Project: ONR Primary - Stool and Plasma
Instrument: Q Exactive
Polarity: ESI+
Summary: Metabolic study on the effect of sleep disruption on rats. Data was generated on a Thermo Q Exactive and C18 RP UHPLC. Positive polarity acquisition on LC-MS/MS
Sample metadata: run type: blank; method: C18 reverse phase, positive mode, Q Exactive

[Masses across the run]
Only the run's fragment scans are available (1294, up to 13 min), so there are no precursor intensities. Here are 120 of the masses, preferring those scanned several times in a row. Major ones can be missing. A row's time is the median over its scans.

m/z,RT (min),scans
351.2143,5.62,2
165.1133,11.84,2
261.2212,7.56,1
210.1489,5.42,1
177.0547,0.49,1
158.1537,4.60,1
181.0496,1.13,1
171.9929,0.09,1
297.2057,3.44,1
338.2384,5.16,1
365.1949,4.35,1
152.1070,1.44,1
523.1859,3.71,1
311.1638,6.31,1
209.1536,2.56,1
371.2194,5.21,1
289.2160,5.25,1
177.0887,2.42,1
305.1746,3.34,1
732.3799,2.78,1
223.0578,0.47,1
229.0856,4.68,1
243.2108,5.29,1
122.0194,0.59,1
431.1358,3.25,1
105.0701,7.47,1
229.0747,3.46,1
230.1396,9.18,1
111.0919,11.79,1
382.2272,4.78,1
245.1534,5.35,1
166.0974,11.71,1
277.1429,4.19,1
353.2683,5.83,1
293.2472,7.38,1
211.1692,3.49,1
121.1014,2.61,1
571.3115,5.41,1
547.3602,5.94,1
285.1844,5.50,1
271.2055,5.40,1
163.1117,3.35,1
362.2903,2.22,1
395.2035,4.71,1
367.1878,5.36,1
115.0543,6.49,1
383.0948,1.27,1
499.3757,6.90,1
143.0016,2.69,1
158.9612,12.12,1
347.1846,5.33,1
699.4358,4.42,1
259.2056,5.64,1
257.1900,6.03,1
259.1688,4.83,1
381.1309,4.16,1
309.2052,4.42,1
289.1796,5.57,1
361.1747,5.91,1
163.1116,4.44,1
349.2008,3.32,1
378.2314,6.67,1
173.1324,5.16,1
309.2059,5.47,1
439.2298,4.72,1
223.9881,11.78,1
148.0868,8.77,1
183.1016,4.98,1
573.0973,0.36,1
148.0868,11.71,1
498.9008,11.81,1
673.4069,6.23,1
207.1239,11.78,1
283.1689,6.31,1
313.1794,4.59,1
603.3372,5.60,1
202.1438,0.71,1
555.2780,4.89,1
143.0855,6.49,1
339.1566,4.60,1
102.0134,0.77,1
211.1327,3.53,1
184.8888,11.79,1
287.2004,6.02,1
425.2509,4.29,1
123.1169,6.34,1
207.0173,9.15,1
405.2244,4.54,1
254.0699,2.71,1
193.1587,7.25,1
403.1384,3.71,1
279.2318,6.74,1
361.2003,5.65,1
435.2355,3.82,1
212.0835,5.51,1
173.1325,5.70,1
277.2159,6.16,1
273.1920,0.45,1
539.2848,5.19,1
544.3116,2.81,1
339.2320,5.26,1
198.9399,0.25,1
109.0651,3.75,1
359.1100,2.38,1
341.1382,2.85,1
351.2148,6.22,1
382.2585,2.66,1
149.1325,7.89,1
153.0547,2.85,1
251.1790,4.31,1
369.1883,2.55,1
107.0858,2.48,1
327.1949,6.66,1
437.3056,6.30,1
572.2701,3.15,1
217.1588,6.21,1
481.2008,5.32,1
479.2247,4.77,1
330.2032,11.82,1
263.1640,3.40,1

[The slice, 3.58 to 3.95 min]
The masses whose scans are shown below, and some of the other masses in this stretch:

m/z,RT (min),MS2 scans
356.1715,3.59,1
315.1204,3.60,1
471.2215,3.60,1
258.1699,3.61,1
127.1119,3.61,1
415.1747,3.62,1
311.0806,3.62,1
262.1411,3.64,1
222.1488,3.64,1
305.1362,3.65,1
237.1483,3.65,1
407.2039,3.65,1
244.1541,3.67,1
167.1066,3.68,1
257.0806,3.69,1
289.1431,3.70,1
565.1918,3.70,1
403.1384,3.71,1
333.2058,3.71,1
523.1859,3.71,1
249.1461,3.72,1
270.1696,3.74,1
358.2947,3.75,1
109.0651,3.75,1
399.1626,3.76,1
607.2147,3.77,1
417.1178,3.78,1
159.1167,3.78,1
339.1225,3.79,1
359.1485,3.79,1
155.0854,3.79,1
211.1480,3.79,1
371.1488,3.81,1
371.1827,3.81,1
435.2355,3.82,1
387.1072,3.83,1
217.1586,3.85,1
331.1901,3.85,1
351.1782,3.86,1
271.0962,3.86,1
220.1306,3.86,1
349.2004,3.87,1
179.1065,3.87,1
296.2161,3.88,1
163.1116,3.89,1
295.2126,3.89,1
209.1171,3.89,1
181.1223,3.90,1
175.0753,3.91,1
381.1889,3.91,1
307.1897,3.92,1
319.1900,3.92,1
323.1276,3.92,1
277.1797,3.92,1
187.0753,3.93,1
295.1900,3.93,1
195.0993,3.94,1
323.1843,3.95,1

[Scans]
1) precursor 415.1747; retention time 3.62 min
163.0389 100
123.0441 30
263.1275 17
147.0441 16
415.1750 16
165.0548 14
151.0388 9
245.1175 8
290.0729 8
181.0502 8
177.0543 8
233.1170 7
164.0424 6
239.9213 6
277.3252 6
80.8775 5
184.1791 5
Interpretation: Ion formula probably C23H27O7+. This ion alone may not settle the call. Estimated probability 0.71.

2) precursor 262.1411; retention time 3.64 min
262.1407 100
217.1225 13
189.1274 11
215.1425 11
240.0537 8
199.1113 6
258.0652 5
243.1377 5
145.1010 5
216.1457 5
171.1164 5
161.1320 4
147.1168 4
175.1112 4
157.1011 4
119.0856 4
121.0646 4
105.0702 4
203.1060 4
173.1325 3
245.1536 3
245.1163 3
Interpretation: By mass alone: 147.1168 C11H15+, 121.0646 C8H9O+, 119.0856 C9H11+, 105.0702 C8H9+.

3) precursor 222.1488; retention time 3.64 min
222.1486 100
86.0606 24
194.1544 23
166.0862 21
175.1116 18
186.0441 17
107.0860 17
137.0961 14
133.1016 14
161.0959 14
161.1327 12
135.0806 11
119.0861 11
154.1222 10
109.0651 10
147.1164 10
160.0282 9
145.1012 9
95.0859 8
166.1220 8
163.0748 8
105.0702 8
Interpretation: The ion is C13H20NO2+. Estimated probability 0.92.

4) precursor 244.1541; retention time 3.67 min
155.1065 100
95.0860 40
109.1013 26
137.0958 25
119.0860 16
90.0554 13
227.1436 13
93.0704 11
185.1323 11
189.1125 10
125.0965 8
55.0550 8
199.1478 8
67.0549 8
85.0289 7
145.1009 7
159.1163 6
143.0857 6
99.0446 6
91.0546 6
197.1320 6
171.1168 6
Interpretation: The ion is C12H22NO4+. Estimated probability 1.00.

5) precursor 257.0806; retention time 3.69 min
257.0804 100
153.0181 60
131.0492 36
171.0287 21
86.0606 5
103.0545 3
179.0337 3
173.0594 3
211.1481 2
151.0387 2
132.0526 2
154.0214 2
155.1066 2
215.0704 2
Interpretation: The ion is C15H13O4+. Estimated probability 1.00.

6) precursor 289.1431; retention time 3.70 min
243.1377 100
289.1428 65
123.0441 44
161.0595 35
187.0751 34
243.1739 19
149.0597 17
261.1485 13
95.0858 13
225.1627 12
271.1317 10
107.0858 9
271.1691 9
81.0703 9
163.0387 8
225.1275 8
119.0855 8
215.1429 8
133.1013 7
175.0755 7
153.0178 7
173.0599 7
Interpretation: Ion C17H21O4+, likely [M+H]+ of C17H20O4; structure open. Estimated probability 0.82.

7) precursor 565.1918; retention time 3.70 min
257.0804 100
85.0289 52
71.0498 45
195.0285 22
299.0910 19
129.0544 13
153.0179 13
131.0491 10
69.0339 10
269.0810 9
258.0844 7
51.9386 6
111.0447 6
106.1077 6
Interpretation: [M+H]+ of C27H32O13; a weak lead is CC1OC(OCC2OC(Oc3cc(O)c4c(c3)OC(c3ccccc3)CC4=O)C(O)C(O)C2O)C(O)C(O)C1O or something close to it. Estimated probability 0.53.
Candidates for C27H32O13 [M+H]+, with the chance of each:
CC1OC(OCC2OC(Oc3cc(O)c4c(c3)OC(c3ccccc3)CC4=O)C(O)C(O)C2O)C(O)C(O)C1O, p=33%
Pinocembrin 7-rhamnosylglucoside, CC1OC(OC2C(Oc3cc(O)c4c(c3)OC(c3ccccc3)CC4=O)OC(CO)C(O)C2O)C(O)C(O)C1O, p=11%
not listed, p=56%

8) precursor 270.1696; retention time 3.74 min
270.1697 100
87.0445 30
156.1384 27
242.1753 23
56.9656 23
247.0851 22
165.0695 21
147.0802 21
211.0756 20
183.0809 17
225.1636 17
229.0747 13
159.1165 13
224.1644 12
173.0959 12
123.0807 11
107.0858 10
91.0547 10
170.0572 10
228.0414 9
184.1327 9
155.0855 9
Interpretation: Precursor loses CO to 242.1753, CH2O2 to 224.1644. Ion formula probably C14H24NO4+. Estimated probability 0.80.

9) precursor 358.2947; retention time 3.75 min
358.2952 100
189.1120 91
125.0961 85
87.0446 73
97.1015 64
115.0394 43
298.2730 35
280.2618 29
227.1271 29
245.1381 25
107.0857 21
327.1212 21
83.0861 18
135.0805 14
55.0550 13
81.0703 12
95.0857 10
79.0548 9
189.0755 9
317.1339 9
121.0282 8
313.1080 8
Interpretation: Precursor loses C2H4O2 to 298.2730. Ion formula probably C20H40NO4+. The call may need more than this one scan. Estimated probability 0.50.

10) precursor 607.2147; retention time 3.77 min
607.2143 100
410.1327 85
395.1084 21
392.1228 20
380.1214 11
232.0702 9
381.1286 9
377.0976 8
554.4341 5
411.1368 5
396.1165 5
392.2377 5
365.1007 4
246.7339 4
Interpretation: Ion formula probably C31H36NaO11+. This ion alone may not settle the call.

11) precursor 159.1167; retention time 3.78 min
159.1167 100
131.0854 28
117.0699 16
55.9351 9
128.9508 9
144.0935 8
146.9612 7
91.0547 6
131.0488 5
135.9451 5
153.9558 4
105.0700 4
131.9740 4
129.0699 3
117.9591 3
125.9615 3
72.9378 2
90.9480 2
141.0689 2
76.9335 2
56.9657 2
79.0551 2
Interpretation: Precursor loses C2H4 to 131.0854, C3H6 to 117.0699, C5H8 to 91.0547. The ion is C12H15+. A better scan would help confirm this. Estimated probability 0.96.

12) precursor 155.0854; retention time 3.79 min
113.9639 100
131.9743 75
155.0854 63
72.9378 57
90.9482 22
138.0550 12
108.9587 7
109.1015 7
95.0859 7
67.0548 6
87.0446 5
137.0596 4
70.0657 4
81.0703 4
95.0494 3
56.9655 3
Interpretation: The ion is C12H11+. Possibly formed in the source. Much of the strong signal is not assigned to this ion.

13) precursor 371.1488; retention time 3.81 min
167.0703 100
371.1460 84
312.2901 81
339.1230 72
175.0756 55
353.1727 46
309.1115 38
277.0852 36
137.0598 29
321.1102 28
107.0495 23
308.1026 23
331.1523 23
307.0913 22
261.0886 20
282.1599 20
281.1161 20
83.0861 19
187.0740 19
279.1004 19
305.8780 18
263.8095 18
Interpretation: Precursor loses CH4O to 339.1230. The ion is C21H23O6+.

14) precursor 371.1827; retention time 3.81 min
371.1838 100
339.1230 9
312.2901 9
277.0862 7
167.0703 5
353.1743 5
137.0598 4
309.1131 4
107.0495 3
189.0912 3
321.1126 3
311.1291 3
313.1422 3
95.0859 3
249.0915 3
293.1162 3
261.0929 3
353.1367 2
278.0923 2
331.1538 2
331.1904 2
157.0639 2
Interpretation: Ion formula probably C20H28NaO5+.

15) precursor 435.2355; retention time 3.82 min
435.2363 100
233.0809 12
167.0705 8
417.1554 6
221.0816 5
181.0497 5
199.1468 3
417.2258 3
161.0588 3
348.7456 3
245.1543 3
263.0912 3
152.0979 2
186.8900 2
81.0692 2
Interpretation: Precursor loses H2O to 417.2258. Ion formula probably C22H36NaO7+. Estimated probability 0.65.

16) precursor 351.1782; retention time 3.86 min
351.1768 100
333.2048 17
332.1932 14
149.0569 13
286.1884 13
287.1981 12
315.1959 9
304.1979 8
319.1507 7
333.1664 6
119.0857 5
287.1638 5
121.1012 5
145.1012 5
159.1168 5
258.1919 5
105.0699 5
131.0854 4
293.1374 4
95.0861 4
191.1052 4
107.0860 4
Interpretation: Precursor loses CH2O2 + H2O to 287.1638. By mass alone: 159.1168 C12H15+, 145.1012 C11H13+, 121.1012 C9H13+, 119.0857 C9H11+, 105.0699 C8H9+.

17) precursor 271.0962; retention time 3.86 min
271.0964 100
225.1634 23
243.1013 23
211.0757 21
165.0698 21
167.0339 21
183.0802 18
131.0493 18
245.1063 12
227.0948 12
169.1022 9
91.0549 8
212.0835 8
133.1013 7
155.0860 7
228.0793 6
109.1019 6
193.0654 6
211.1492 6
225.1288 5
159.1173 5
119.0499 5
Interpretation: Precursor loses CO to 243.1013, C2H4O2 to 211.0757. Ion formula probably C16H15O4+. Estimated probability 0.87.

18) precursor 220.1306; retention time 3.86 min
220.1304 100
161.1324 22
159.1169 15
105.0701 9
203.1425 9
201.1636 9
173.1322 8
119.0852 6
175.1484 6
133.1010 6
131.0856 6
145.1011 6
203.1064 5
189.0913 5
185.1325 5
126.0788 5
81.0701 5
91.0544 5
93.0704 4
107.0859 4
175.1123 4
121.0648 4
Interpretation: The ion is C11H19NNaO2+. This ion alone may not settle the call.

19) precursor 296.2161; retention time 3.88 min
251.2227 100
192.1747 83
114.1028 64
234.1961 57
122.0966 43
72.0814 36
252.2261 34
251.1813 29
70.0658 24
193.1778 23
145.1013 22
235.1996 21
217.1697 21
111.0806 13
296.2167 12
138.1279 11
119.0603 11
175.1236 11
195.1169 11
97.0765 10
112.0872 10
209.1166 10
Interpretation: By mass alone: 138.1279 C9H16N+, 122.0966 C8H12N+, 114.1028 C5H12N3+, 112.0872 C5H10N3+, 97.0765 C5H9N2+.

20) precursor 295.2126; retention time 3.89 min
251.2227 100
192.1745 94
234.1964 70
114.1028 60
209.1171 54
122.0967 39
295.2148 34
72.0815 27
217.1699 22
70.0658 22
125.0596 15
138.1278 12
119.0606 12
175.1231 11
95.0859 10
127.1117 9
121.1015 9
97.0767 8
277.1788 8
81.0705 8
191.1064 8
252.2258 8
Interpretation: Precursor loses CO2 to 251.2227. By mass alone: 138.1278 C9H16N+, 122.0967 C8H12N+, 119.0606 C7H7N2+, 114.1028 C5H12N3+, 95.0859 C7H11+. Tentative formulas, best first: C15H27N4O2+ 0.33.

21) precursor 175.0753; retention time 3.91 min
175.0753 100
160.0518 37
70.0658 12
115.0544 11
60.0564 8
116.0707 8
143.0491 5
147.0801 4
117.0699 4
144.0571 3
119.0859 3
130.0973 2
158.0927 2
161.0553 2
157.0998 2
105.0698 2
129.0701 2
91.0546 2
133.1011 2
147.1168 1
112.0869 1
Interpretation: Precursor loses CO to 147.0801, CH4O to 143.0491, C2H4O2 to 115.0544. By mass alone: 143.0491 C10H7O+, 130.0973 C5H12N3O+, 119.0859 C9H11+, 117.0699 C9H9+, 115.0544 C9H7+.

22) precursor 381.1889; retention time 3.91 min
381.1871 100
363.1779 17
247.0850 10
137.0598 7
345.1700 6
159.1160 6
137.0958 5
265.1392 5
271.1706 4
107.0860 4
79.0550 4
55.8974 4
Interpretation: By mass alone: 137.0958 C9H13O+, 107.0860 C8H11+.

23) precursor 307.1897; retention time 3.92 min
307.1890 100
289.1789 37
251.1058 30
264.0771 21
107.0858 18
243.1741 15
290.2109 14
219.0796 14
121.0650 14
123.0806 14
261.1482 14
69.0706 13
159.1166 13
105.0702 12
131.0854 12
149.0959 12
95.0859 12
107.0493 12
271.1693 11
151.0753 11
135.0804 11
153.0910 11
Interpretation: Precursor loses H2O to 289.1789, 2 H2O to 271.1693, C2H6O to 261.1482, CH2O2 + H2O to 243.1741. By mass alone: 159.1166 C12H15+, 123.0806 C8H11O+, 121.0650 C8H9O+, 107.0858 C8H11+, 105.0702 C8H9+.

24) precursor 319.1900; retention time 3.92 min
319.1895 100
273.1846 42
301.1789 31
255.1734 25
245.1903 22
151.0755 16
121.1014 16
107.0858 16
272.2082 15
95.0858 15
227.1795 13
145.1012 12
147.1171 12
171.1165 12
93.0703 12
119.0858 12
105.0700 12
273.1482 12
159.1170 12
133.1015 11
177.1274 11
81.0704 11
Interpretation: Precursor loses H2O to 301.1789, CH2O2 to 273.1846, CH2O2 + H2O to 255.1734, C2H2O3 to 245.1903. Ion C19H27O4+, likely [M+H]+ of C19H26O4; structure open. Estimated probability 0.82.
Candidates for C19H26O4 [M+H]+, with the chance of each:
CC1CCC2C(C)CC3C4C(C)(C)OC(=O)C4(C)C(=O)C23C1=O, p=6%
elisabanolide, CC1CCC2C(C)C3CC2(C1=O)C(=O)C1(C)C(=O)OC(C)(C)C31, p=4%
not listed, p=90%

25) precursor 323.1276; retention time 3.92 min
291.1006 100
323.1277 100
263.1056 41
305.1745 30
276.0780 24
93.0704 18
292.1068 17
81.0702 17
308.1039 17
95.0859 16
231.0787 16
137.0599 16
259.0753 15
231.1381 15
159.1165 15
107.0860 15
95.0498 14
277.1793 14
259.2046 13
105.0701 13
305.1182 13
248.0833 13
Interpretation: Precursor loses H2O to 305.1182. The ion is C20H19O4+.

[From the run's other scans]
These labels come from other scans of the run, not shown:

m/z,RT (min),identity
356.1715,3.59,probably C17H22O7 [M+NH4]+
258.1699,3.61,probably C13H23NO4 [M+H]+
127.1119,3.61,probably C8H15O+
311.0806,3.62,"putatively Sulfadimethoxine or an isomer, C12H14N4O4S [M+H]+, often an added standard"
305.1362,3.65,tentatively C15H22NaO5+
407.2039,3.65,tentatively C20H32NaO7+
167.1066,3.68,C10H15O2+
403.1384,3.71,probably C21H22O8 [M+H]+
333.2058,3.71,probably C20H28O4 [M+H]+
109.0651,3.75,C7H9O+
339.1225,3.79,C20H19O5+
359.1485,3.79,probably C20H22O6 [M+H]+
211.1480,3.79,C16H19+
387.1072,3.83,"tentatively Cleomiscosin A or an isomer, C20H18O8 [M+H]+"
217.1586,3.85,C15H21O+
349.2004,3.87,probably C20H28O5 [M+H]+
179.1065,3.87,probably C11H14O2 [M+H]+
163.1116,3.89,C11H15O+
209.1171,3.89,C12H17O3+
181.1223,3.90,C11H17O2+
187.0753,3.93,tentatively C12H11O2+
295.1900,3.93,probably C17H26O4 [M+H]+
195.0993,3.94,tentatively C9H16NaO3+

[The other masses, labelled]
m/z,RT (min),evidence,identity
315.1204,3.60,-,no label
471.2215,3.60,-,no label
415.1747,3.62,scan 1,tentatively C23H27O7+
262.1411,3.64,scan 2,no label
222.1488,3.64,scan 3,C13H20NO2+
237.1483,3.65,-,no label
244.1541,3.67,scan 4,C12H22NO4+
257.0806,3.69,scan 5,C15H13O4+
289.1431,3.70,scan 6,probably C17H20O4 [M+H]+
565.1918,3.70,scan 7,"tentatively CC1OC(OCC2OC(Oc3cc(O)c4c(c3)OC(c3ccccc3)CC4=O)C(O)C(O)C2O)C(O)C(O)C1O or an isomer, C27H32O13 [M+H]+"
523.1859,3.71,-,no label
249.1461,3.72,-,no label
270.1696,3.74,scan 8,tentatively C14H24NO4+
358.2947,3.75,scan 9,tentatively C20H40NO4+
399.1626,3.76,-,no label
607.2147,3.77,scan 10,tentatively C31H36NaO11+
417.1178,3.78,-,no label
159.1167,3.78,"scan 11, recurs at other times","probably C12H15+ (perhaps background, or a peak's tail)"
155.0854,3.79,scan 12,probably C12H11+ (the spectrum may be mixed)
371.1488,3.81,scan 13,probably C21H23O6+
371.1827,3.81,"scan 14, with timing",probably [M+Na]+ of the molecule that gives 349.2004 (C20H28O5)
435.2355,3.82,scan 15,tentatively C22H36NaO7+
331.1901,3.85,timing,probably [M+H-H2O]+ of the molecule that gives 349.2004 (C20H28O5)
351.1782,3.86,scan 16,no label
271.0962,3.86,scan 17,tentatively C16H15O4+
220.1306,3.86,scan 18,probably C11H19NNaO2+
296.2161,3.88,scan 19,no label
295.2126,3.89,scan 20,no label
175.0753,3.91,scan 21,no label
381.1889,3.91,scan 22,no label
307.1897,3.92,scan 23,no label
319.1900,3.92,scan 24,probably C19H26O4 [M+H]+
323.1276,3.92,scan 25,probably C20H19O4+
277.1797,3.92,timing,probably [M+H-H2O]+ of the molecule that gives 295.1900 (C17H26O4)
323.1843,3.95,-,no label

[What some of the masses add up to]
- At 3.87 min, 3 masses probably come from one molecule, C20H28O5: 349.2004 [M+H]+, 371.1827 [M+Na]+ and 331.1901 [M+H-H2O]+.
- At 3.93 min, 2 masses probably come from one molecule, C17H26O4: 295.1900 [M+H]+ and 277.1797 [M+H-H2O]+.